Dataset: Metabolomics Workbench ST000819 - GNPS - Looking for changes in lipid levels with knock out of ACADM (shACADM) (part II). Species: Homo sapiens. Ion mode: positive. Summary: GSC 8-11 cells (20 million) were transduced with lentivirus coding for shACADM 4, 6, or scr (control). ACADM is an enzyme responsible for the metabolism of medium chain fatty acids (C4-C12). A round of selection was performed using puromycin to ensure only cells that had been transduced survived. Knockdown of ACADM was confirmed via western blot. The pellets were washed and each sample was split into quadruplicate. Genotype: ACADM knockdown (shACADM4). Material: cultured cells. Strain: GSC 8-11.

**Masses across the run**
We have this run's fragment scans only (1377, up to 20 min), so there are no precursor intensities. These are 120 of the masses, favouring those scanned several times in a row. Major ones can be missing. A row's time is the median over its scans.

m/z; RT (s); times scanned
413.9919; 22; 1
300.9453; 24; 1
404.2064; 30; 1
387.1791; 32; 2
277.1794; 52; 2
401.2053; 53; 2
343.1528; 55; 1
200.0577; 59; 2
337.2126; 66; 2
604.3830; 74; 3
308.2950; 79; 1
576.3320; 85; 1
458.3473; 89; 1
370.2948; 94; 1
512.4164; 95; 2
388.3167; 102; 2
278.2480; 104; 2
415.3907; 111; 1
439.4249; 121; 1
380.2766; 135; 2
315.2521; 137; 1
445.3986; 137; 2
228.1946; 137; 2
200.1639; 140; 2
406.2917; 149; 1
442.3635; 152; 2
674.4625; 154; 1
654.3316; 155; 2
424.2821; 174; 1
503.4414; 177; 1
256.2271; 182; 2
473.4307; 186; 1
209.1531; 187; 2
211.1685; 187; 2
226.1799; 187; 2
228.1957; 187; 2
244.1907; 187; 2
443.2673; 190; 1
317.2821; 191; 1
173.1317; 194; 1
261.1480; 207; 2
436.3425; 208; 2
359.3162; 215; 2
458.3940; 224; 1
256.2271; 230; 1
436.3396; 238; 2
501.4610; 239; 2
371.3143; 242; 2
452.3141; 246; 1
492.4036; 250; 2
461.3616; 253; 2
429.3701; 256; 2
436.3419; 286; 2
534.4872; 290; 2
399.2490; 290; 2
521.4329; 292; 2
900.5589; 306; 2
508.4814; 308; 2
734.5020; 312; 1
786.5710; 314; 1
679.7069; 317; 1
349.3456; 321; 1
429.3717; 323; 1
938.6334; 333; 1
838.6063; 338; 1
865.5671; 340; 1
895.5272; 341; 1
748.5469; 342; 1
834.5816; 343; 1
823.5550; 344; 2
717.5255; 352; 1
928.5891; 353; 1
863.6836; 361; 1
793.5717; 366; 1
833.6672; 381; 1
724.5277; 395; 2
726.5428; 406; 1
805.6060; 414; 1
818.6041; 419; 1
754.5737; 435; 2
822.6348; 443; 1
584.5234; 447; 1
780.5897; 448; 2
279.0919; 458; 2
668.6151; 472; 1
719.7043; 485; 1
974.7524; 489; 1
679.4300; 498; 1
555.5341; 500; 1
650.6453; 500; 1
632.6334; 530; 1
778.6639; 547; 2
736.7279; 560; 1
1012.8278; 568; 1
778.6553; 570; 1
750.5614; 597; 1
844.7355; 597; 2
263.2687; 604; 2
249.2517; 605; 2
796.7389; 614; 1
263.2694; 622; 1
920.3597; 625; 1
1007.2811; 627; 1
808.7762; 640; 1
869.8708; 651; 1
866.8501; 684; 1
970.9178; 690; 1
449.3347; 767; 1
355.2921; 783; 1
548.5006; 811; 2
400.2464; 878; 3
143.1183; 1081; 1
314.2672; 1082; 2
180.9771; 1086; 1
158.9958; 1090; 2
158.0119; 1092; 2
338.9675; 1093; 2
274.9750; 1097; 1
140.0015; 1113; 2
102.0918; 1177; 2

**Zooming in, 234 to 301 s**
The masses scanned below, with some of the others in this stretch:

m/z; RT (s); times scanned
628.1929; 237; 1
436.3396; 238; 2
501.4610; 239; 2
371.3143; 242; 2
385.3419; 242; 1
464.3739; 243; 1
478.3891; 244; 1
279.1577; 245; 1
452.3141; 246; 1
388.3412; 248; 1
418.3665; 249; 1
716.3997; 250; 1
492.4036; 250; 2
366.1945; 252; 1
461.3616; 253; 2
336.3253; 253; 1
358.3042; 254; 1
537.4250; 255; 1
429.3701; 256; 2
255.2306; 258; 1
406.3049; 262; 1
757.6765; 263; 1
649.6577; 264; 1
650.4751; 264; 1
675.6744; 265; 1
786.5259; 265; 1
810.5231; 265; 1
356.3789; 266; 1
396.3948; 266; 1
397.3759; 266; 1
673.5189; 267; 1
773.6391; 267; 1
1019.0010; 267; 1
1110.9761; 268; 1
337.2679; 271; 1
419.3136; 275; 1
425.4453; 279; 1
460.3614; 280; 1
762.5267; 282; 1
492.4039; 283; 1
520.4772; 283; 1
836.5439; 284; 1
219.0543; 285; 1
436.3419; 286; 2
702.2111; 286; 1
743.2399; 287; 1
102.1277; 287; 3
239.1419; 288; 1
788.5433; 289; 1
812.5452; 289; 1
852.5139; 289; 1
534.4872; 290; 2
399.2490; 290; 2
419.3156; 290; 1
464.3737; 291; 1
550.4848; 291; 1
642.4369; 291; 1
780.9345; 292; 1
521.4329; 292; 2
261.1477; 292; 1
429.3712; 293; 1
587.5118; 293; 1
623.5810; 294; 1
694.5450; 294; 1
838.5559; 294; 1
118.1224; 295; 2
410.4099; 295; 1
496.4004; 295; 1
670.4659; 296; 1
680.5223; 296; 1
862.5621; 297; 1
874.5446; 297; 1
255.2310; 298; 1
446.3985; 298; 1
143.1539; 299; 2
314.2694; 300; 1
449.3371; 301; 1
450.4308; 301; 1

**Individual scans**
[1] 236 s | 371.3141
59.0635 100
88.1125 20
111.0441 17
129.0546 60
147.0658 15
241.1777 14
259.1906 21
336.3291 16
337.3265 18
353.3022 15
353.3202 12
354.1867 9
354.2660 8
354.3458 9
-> Neutral losses: H2O to 353.3022, H2S to 337.3265. By mass alone: 88.1125 C5H14N+.

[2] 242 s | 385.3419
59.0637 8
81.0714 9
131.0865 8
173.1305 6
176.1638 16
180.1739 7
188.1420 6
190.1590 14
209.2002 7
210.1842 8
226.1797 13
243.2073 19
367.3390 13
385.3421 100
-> Best ion formula, uncertain: C22H45N2O3+. A better scan would help confirm this.
Peaks:
- 385.3421 C22H45N2O3+ (precursor)
- 243.2073 C13H27N2O2+ (loss of C9H18O)
- 226.1797 C13H24NO2+ (loss of C9H21NO)
- 210.1842 C13H24NO+ (loss of C9H21NO2)
- 209.2002 C13H25N2+ (loss of C9H20O3)
- 190.1590 C13H20N+
- 188.1420 C13H18N+
- 180.1739 C12H22N+
- 176.1638 C9H22NO2+
- 131.0865 C10H11+

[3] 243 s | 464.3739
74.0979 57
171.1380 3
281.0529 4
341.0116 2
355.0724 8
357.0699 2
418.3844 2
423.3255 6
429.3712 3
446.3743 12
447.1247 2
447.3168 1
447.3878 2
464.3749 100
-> Best ion formula, uncertain: C28H50NO4+. This spectrum alone may not be enough to confirm it.

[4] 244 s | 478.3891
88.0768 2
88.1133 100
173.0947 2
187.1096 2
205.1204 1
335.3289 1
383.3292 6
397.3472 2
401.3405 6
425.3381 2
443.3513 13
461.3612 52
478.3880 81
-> Best ion formula, uncertain: C29H52NO4+.

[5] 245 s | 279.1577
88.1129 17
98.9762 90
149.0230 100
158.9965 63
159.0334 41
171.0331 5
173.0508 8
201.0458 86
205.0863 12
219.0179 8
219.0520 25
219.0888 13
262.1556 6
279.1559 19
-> Probably not a sample metabolite as such: calcium adduct ion, CaC10H27N2O4+.

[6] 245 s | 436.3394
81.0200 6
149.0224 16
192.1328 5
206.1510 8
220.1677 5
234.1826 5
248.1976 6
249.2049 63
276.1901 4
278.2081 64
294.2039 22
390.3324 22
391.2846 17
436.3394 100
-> Best ion formula, uncertain: C26H46NO4+. A better scan would help confirm this.
Peaks:
- 436.3394 C26H46NO4+ (precursor)
- 391.2846 C24H39O4+ (loss of C2H7N)
- 249.2049 C13H29O4+ (loss of C13H17N)
- 149.0224 C8H5O3+

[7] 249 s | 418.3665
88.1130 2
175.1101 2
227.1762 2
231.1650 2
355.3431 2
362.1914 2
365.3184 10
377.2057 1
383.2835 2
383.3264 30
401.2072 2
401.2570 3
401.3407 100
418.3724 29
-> Tentatively 7-Oxocholesterol, CC(C)CCCC(C)C1CCC2C3C(=O)C=C4CC(O)CCC4(C)C3CCC12C (C27H44O2, [M+NH4]+). Class: Steroids and steroid derivatives.
Possible structures for C27H44O2 [M+NH4]+ (probability):
- 7-Oxocholesterol, CC(C)CCCC(C)C1CCC2C3C(=O)C=C4CC(O)CCC4(C)C3CCC12C (0.52)
- CC(C)CCCC(C)C1CCC2C3CC(O)C4=CC(=O)CCC4(C)C3CCC12C (0.11)
- CC(C)CCCC(C)C1CCC2C3CCC45OC4C(=O)CCC5(C)C3CCC12C (0.06)
- CC(C)CCCC(C)C1CCC2C3CC(O)=C4CC5OC5CC4(C)C3CCC12C (0.03)
- something else (0.28)
Peaks:
- 418.3724 C27H48NO2+ (precursor)
- 401.3407 C27H45O2+ (loss of NH3)
- 365.3184 C27H41+ (loss of 2 H2O + NH3)

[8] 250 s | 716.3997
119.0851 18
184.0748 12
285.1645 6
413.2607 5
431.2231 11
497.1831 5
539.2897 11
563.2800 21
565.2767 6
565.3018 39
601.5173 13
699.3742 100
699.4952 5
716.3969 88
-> Neutral losses: NH3 to 699.3742. By mass alone: 119.0851 C9H11+.

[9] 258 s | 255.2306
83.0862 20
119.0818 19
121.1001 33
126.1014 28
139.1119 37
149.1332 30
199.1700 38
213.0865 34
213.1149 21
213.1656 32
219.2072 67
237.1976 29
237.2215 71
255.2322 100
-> Ion formula C16H31O2+; adduct and structure open.

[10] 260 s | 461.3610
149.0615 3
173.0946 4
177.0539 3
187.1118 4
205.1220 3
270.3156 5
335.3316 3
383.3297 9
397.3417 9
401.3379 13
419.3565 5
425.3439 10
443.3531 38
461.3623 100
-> Best ion formula, uncertain: C29H49O4+.
Peaks:
- 461.3623 C29H49O4+ (precursor)
- 443.3531 C29H47O3+ (loss of H2O)
- 425.3439 C29H45O2+ (loss of 2 H2O)
- 383.3297 C27H43O+ (loss of C2H6O3)
- 335.3316 C23H43O+ (loss of C6H6O3)
- 205.1220 C13H17O2+
- 187.1118 C13H15O+
- 177.0539 C10H9O3+

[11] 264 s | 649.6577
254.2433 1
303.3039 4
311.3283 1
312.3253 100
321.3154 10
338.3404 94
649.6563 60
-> Best ion formula, uncertain: C42H85N2O2+.
Peaks:
- 649.6563 C42H85N2O2+ (precursor)
- 338.3404 C22H44NO+
- 321.3154 C22H41O+
- 312.3253 C20H42NO+
- 303.3039 C22H39+

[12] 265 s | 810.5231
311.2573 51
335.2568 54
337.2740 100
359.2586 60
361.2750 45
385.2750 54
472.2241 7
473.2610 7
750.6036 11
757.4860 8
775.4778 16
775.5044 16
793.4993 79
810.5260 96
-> Best ion formula, uncertain: C44H77NO10P+.
Peaks:
- 810.5260 C44H77NO10P+ (precursor)
- 793.4993 C44H74O10P+ (loss of NH3)
- 385.2750 C25H37O3+
- 361.2750 C23H37O3+
- 359.2586 C23H35O3+
- 337.2740 C21H37O3+
- 335.2568 C21H35O3+
- 311.2573 C19H35O3+

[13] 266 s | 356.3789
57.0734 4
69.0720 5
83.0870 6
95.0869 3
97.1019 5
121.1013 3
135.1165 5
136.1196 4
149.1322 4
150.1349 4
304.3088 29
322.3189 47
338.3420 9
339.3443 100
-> By mass alone: 135.1165 C10H15+, 97.1019 C7H13+.

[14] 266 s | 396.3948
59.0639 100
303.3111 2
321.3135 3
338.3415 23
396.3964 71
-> Best ion formula, uncertain: C24H50N3O+. Another ion of the same compound would help confirm this. Much of the strong signal is not assigned to this ion.

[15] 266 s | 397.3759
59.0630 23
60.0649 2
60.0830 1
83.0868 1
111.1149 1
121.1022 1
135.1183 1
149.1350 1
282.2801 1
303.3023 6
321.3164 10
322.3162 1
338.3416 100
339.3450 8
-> Candidate ion formulas, none certain: C24H49N2O2+, score 0.19.

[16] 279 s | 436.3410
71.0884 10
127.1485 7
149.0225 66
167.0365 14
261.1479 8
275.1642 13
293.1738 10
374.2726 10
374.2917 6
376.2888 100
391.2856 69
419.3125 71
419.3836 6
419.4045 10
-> Best ion formula, uncertain: C26H46NO4+. Another ion of the same compound would help confirm this.
Peaks:
- 419.3125 C26H43O4+ (loss of NH3)
- 391.2856 C24H39O4+ (loss of C2H7N)
- 293.1738 C17H25O4+ (loss of C9H21N)
- 149.0225 C8H5O3+
- 127.1485 C9H19+

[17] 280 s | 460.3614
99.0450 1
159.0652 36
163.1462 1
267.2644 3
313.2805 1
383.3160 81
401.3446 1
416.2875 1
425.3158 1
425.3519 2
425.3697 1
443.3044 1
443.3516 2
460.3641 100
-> Best ion formula, uncertain: C25H50NO6+.
Peaks:
- 460.3641 C25H50NO6+ (precursor)
- 383.3160 C23H43O4+ (loss of C2H7NO2)
- 159.0652 C7H11O4+

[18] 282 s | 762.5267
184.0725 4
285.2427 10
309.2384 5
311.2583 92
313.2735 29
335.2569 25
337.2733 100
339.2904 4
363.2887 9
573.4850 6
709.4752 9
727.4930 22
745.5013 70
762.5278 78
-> Best ion formula, uncertain: C40H77NO10P+.
Peaks:
- 762.5278 C40H77NO10P+ (precursor)
- 745.5013 C40H74O10P+ (loss of NH3)
- 727.4930 C40H72O9P+ (loss of H2O + NH3)
- 709.4752 C40H70O8P+ (loss of 2 H2O + NH3)
- 573.4850 C37H65O4+
- 363.2887 C23H39O3+
- 337.2733 C21H37O3+
- 335.2569 C21H35O3+
- 313.2735 C19H37O3+
- 311.2583 C19H35O3+
- 285.2427 C17H33O3+

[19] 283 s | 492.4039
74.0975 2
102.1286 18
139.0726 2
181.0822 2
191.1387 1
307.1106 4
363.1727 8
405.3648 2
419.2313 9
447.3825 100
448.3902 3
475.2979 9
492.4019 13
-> Neutral losses: CH3NO to 447.3825. Candidate ion formulas, none certain: C30H54NO4+, score 0.58. If right, neutral C30H53NO4, [M+H]+. Assuming C30H54NO4+: fragments: 447.3825 C29H51O3+, 102.1286 C6H16N+.

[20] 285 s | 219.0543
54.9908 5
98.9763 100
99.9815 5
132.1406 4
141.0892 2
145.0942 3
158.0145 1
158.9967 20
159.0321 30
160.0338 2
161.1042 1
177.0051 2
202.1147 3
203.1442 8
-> Reads as metal adduct ion.

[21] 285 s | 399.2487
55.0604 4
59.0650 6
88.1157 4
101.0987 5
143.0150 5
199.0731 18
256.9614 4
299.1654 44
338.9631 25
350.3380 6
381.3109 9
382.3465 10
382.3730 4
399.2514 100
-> Best ion formula, uncertain: C18H40O7P+.

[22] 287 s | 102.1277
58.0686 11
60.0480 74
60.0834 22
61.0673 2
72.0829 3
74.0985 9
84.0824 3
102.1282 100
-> Best ion formula, uncertain: C6H16N+.

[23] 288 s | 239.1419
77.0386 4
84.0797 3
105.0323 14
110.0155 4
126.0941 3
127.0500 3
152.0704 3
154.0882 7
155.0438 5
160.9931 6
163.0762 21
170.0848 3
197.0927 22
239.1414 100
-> By mass alone: 77.0386 C6H5+.

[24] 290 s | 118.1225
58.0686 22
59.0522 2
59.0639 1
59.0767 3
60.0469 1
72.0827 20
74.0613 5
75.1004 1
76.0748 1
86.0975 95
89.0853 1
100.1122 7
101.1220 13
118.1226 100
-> Best ion formula, uncertain: C6H16NO+. Another ion of the same compound would help confirm this.

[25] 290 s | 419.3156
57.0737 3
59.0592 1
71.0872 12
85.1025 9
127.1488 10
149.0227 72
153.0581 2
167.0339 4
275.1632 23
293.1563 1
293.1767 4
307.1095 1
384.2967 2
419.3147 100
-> Likely Diisononyl phthalate, CC(C)CCCCCCOC(=O)c1ccccc1C(=O)OCCCCCCC(C)C or a close isomer (C26H42O4, [M+H]+). Class: Benzene and substituted derivatives.
Possible structures for C26H42O4 [M+H]+ (probability):
- Diisononyl phthalate, CC(C)CCCCCCOC(=O)c1ccccc1C(=O)OCCCCCCC(C)C (0.43)
- Bis(3,5,5-trimethylhexyl) phthalate, CC(CCOC(=O)c1ccccc1C(=O)OCCC(C)CC(C)(C)C)CC(C)(C)C (0.08)
- something else (0.49)
Peaks:
- 419.3147 C26H43O4+ (precursor)
- 275.1632 C17H23O3+ (loss of C9H20O)
- 167.0339 C8H7O4+
- 149.0227 C8H5O3+
- 127.1488 C9H19+

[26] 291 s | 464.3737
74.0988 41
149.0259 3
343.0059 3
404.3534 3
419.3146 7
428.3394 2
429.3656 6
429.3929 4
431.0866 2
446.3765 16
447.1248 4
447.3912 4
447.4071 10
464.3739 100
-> Best ion formula, uncertain: C28H50NO4+. A better scan would help confirm this.

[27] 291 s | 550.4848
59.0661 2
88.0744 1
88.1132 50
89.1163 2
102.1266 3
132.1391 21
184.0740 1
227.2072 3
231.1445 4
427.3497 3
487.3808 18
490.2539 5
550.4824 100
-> By mass alone: 132.1391 C7H18NO+, 102.1266 C6H16N+.

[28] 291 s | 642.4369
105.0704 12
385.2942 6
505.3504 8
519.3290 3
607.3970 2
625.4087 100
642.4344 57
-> Best ion formula, uncertain: C38H60NO7+.
Possible structures for C38H56O7 [M+NH4]+ (probability):
- CCCCCCCCCCCCCCCC(=O)OCC(O)C1OC(c2ccc(C)cc2)OC2COC(c3ccc(C)cc3)OC21 (in silico) (0.10)
- something else (0.90)
Peaks:
- 642.4344 C38H60NO7+ (precursor)
- 625.4087 C38H57O7+ (loss of NH3)
- 505.3504 C30H49O6+ (loss of C8H11NO)
- 385.2942 C22H41O5+
- 105.0704 C8H9+

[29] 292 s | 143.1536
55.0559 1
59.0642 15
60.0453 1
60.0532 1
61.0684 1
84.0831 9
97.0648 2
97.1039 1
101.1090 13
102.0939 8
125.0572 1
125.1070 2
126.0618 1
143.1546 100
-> Best ion formula, uncertain: C8H19N2+. This spectrum alone may not be enough to confirm it.

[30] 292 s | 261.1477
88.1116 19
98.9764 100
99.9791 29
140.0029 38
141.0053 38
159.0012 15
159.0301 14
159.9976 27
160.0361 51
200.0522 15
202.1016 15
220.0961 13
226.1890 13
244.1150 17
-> By mass alone: 88.1116 C5H14N+.

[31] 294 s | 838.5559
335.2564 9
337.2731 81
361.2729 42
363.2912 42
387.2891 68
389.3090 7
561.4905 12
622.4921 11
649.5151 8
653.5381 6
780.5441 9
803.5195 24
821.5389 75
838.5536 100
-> Ion formula C46H81NO10P+; adduct and structure open. Class: Glycerophospholipids.
Peaks:
- 838.5536 C46H81NO10P+ (precursor)
- 803.5195 C46H76O9P+ (loss of H2O + NH3)
- 387.2891 C25H39O3+
- 361.2729 C23H37O3+
- 337.2731 C21H37O3+
- 335.2564 C21H35O3+

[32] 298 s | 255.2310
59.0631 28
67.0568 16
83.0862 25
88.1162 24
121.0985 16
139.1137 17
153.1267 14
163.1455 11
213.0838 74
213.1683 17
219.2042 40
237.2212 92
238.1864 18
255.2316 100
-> Tentatively the lipid FA 16:1 (C16H30O2, [M+H]+).

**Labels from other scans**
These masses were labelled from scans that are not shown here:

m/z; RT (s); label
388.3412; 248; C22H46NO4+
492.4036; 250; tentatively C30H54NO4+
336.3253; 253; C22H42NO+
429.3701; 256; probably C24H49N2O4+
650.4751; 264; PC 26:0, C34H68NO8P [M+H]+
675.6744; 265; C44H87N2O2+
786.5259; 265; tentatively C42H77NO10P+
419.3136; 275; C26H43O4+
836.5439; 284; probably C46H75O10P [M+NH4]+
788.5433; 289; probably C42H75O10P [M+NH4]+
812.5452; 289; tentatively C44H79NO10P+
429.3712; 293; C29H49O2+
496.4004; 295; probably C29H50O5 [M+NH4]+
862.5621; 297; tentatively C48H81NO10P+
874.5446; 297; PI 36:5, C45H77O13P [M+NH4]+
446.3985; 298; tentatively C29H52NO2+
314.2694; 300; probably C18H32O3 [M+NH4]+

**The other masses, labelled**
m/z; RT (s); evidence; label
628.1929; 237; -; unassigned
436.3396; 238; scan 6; tentatively C26H46NO4+
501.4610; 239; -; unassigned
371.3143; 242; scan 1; unassigned
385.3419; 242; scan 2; tentatively C22H45N2O3+
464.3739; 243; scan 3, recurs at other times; tentatively C28H50NO4+ (perhaps background, or a peak's tail)
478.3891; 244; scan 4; tentatively C29H52NO4+
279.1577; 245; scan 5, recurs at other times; probably a calcium adduct ion (perhaps background, or a peak's tail)
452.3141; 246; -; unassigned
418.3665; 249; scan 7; tentatively 7-Oxocholesterol, C27H44O2 [M+NH4]+
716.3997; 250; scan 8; unassigned
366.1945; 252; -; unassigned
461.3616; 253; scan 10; tentatively C29H49O4+
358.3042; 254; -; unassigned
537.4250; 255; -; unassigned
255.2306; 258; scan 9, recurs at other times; probably C16H31O2+ (perhaps background, or a peak's tail)
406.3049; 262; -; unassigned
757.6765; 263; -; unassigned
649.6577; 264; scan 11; tentatively C42H85N2O2+
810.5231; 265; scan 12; tentatively C44H77NO10P+
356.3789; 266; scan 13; unassigned
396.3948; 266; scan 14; tentatively C24H50N3O+ (the spectrum may be mixed)
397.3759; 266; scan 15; unassigned
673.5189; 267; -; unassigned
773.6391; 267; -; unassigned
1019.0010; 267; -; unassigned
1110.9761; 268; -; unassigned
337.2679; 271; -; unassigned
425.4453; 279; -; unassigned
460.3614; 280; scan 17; tentatively C25H50NO6+
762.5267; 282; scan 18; tentatively C40H77NO10P+
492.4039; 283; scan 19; unassigned
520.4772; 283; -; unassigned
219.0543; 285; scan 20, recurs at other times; probably a metal adduct ion (perhaps background, or a peak's tail)
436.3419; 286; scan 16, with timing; probably [M+NH4]+ of the molecule that gives 419.3156 (likely Diisononyl phthalate or an isomer), usually a lab contaminant
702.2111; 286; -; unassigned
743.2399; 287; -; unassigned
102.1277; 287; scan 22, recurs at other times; tentatively C6H16N+ (perhaps background, or a peak's tail)
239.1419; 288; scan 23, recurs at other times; unassigned (perhaps background, or a peak's tail)
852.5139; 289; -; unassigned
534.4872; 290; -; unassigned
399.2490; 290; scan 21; tentatively C18H40O7P+
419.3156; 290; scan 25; likely Diisononyl phthalate or an isomer, C26H42O4 [M+H]+, usually a lab contaminant
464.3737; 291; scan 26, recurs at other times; tentatively C28H50NO4+ (perhaps background, or a peak's tail)
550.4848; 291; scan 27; unassigned
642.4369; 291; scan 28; tentatively C38H60NO7+
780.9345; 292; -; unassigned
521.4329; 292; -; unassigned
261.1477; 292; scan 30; unassigned
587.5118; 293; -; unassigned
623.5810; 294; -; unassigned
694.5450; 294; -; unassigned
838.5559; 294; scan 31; C46H81NO10P+
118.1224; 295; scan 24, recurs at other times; tentatively C6H16NO+ (perhaps background, or a peak's tail)
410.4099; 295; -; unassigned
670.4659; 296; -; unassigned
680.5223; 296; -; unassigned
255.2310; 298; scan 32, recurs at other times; tentatively FA 16:1, C16H30O2 [M+H]+ (perhaps background, or a peak's tail)
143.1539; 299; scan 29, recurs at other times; tentatively C8H19N2+ (perhaps background, or a peak's tail)
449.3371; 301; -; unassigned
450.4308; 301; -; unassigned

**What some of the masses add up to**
- At 290 s, 2 masses probably come from one molecule, likely Diisononyl phthalate or an isomer (C26H42O4), usually a lab contaminant: 419.3156 [M+H]+ and 436.3419 [M+NH4]+.